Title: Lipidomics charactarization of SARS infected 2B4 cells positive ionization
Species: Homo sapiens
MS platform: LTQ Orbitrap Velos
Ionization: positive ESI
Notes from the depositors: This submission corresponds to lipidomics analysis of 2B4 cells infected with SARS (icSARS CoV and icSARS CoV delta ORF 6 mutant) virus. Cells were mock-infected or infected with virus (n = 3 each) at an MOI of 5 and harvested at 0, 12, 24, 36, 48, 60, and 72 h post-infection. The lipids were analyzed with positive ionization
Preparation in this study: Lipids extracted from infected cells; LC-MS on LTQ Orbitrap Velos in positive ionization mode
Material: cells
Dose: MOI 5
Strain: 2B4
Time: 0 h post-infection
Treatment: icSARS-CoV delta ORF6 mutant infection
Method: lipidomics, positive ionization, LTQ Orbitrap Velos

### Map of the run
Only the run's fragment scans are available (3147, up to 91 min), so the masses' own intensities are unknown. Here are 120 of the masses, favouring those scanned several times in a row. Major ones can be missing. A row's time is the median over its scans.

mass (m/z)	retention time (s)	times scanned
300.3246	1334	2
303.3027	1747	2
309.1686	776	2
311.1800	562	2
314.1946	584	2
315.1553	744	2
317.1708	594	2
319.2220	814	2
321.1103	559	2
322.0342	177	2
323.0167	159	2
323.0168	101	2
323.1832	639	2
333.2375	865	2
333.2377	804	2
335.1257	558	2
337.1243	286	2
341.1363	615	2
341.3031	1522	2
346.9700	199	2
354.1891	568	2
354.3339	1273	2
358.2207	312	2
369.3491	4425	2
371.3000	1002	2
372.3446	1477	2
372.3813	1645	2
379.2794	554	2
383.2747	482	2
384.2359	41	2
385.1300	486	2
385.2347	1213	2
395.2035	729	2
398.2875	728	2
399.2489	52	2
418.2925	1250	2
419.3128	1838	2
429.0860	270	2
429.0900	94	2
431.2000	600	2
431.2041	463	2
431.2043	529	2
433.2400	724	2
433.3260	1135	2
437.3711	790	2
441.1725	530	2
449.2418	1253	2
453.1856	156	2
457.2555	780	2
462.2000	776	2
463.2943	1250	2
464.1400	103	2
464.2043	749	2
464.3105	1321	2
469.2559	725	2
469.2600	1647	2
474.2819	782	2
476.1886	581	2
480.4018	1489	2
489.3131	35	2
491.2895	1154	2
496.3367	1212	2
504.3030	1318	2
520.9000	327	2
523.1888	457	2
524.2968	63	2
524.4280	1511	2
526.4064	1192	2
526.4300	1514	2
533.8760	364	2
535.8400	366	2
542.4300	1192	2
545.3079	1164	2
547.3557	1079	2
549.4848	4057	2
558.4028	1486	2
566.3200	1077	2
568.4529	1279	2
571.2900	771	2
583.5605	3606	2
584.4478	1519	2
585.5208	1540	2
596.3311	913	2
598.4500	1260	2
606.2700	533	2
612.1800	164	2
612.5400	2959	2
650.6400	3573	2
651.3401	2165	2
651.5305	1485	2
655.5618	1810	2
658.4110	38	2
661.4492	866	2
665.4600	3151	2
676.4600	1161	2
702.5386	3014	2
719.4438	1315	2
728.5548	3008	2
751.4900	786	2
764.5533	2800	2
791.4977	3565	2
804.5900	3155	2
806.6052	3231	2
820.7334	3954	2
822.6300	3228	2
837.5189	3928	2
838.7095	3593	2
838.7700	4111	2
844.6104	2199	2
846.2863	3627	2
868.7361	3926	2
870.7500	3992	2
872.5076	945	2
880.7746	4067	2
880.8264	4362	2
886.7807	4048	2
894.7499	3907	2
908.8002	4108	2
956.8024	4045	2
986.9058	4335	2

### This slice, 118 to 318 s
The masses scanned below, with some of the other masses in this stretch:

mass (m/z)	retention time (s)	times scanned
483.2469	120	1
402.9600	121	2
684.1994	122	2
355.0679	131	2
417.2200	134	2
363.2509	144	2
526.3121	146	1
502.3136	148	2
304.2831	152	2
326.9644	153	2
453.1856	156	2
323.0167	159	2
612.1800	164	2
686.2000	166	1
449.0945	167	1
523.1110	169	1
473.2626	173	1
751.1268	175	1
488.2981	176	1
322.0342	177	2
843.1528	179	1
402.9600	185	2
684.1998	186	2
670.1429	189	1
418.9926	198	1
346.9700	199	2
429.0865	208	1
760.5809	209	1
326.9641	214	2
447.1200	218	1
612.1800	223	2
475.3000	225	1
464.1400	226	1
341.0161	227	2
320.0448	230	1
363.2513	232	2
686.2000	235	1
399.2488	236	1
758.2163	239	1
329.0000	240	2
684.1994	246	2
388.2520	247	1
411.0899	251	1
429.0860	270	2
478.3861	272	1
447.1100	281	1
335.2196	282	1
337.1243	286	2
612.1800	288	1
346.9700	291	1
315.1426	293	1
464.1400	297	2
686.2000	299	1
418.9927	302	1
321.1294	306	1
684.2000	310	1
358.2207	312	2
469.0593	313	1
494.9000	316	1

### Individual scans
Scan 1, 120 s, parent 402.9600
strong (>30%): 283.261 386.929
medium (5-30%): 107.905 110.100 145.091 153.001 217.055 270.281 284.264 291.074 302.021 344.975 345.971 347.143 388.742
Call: Reads as inorganic or metal-containing ion. This scan alone may not settle the call.

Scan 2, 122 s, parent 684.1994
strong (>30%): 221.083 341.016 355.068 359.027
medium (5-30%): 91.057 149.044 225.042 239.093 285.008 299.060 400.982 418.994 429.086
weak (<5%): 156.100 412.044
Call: Reads as siloxane background ion.

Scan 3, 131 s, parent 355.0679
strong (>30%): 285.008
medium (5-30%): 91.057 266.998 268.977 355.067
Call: Reads as siloxane background ion.

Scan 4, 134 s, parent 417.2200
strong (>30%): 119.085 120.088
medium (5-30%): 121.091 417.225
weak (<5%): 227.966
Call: Candidate ion formulas, none certain: C19H33N2O8+ 0.13. Small ions: 119.085 C9H11+.

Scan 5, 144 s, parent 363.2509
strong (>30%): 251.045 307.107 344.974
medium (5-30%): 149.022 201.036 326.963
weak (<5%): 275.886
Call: Ion formula probably C22H35O4+. Much of the strong signal is not assigned to this ion.

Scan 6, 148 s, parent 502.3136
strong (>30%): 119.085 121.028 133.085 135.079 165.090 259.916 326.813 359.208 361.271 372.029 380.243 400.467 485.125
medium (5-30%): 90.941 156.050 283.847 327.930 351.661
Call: Ion formula probably C29H44NO6+.
Peak formulas, by exact mass: m/z 119.085 C9H11+ | m/z 121.028 C7H5O2+ | m/z 135.079 C9H11O+ | m/z 156.050 C3H10NO6+ | m/z 165.090 C10H13O2+ | m/z 359.208 C21H29NO4+• | m/z 361.271 C23H37O3+ | m/z 380.243 C21H34NO5+

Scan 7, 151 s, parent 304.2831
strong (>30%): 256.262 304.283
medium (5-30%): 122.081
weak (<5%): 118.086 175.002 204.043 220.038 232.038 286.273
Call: [M+H]+ of C17H37NO3; a weak lead is N,N-bis(2-hydroxyethyl)tridecan-1-amine oxide, CCCCCCCCCCCCC[N+]([O-])(CCO)CCO or something close to it.
Peak formulas, by exact mass: m/z 118.086 C5H12NO2+ | m/z 122.081 C4H12NO3+ | m/z 256.262 C16H34NO+ (CH4O2 lost) | m/z 286.273 C17H36NO2+ (H2O lost) | m/z 304.283 precursor
Candidates for C17H37NO3 [M+H]+, with the chance of each: N,N-bis(2-hydroxyethyl)tridecan-1-amine oxide, CCCCCCCCCCCCC[N+]([O-])(CCO)CCO: 39% | other: 61%

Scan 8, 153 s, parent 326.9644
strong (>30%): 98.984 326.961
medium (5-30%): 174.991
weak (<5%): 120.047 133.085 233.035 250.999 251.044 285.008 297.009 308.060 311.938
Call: No annotation.

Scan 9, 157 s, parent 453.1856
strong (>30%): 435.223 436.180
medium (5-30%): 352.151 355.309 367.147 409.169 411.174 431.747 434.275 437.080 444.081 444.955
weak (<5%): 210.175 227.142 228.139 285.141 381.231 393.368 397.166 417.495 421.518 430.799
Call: Ion formula probably C24H30NaO7+. Much of the strong signal is not assigned to this ion.

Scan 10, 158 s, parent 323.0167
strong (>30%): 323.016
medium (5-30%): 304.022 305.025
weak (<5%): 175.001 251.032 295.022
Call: Ion formula probably C9H13N2O7P2+. This scan alone may not settle the call.

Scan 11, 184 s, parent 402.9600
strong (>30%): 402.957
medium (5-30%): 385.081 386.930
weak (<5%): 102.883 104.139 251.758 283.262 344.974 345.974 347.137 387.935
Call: Reads as inorganic or metal-containing ion. This scan alone may not settle the call.

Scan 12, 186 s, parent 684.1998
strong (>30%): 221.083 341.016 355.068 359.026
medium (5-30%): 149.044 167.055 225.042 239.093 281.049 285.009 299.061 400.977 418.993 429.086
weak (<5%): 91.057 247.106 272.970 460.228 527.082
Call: Reads as siloxane background ion.

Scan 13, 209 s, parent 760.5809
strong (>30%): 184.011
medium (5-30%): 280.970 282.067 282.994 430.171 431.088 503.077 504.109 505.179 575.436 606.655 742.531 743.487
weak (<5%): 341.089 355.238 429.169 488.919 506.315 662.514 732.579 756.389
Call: Ion formula probably C42H83NO8P+.

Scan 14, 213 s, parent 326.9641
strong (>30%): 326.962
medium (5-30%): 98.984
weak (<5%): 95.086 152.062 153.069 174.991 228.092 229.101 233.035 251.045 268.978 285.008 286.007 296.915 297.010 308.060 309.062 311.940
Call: Not annotated.

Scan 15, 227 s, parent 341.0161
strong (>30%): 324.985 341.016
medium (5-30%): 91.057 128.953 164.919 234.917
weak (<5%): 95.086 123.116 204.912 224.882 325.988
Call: Reads as inorganic or metal-containing ion.

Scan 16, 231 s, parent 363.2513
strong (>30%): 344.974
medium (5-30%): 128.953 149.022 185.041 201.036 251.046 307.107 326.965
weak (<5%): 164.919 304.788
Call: Ion formula probably C22H35O4+. Much of the strong signal is not assigned to this ion.

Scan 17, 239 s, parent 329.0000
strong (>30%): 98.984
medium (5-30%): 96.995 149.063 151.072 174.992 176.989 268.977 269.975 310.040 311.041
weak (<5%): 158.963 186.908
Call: Ion formula probably C10H14KN2O4S2+.
Peak formulas, by exact mass: m/z 96.995 CH5O3S+ | m/z 98.984 C2H4KO2+ | m/z 149.063 C6H13O2S+ | m/z 174.992 C5H5NO4S+•
Candidates for C10H14N2O4S2 [M+K]+, with the chance of each: sultiame, NS(=O)(=O)c1ccc(N2CCCCS2(=O)=O)cc1: 42% | other: 58%

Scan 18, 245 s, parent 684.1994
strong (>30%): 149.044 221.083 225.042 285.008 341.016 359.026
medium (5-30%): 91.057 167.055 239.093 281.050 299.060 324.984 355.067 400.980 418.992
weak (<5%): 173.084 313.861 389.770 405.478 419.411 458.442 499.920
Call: Reads as siloxane background ion.

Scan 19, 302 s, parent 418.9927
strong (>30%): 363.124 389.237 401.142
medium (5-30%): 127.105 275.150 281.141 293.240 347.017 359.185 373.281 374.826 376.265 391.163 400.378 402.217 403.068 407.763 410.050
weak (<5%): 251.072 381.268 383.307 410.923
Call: Reads as inorganic or metal-containing ion. This scan alone may not settle the call.

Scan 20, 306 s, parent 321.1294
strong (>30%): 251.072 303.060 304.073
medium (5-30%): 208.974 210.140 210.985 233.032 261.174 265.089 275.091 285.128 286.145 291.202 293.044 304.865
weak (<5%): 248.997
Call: Ion formula probably C15H22NaO6+. This scan alone may not settle the call. Much of the strong signal is not assigned to this ion.

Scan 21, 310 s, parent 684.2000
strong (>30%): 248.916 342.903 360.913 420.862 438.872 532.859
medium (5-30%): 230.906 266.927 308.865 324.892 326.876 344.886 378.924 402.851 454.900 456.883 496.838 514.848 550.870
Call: Reads as siloxane background ion. This scan alone may not settle the call.

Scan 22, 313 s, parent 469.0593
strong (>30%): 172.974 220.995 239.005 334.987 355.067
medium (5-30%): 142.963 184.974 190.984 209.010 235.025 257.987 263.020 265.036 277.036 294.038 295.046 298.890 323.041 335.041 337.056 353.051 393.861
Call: Reads as metal adduct ion.

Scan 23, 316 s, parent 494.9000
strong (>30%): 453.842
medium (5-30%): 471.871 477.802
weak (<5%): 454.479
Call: Reads as inorganic or metal-containing ion.

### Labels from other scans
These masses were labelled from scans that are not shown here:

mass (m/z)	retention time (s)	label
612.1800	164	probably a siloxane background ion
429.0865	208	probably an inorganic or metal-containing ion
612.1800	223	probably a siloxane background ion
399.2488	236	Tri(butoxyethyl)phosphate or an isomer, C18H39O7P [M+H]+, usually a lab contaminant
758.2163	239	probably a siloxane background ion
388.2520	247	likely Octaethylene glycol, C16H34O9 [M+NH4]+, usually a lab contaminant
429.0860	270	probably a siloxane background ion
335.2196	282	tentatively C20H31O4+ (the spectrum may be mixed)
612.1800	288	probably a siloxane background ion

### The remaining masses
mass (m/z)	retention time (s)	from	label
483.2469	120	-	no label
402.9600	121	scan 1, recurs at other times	probably an inorganic or metal-containing ion (perhaps background, or a peak's tail)
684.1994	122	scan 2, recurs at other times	probably a siloxane background ion (perhaps background, or a peak's tail)
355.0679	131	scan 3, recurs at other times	probably a siloxane background ion (perhaps background, or a peak's tail)
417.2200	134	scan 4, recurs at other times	no label (perhaps background, or a peak's tail)
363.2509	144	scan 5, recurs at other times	tentatively C22H35O4+ (the spectrum may be mixed) (perhaps background, or a peak's tail)
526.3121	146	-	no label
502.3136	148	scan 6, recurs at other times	tentatively C29H44NO6+ (perhaps background, or a peak's tail)
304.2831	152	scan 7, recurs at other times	tentatively N,N-bis(2-hydroxyethyl)tridecan-1-amine oxide or an isomer, C17H37NO3 [M+H]+, usually a lab contaminant (perhaps background, or a peak's tail)
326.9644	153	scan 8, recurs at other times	no label (perhaps background, or a peak's tail)
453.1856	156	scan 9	tentatively C24H30NaO7+ (the spectrum may be mixed)
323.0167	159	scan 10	tentatively C9H13N2O7P2+
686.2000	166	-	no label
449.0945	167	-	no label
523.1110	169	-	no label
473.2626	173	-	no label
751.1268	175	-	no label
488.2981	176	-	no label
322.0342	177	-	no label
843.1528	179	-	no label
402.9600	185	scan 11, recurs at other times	probably an inorganic or metal-containing ion (perhaps background, or a peak's tail)
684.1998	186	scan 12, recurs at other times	probably a siloxane background ion (perhaps background, or a peak's tail)
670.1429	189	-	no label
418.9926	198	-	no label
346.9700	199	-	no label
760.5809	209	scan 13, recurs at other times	tentatively C42H83NO8P+ (perhaps background, or a peak's tail)
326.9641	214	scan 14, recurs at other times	no label (perhaps background, or a peak's tail)
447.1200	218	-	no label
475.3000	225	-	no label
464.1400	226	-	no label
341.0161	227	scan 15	probably an inorganic or metal-containing ion
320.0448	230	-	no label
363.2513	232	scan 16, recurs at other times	tentatively C22H35O4+ (the spectrum may be mixed) (perhaps background, or a peak's tail)
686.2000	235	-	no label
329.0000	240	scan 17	tentatively C10H14KN2O4S2+
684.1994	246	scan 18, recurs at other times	probably a siloxane background ion (perhaps background, or a peak's tail)
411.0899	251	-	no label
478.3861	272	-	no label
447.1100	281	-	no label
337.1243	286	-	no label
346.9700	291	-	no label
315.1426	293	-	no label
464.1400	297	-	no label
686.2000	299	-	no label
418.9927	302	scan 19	probably an inorganic or metal-containing ion
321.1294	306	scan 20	tentatively C15H22NaO6+ (the spectrum may be mixed)
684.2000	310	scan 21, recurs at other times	probably a siloxane background ion (perhaps background, or a peak's tail)
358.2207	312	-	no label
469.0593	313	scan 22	probably a metal adduct ion
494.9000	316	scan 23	probably an inorganic or metal-containing ion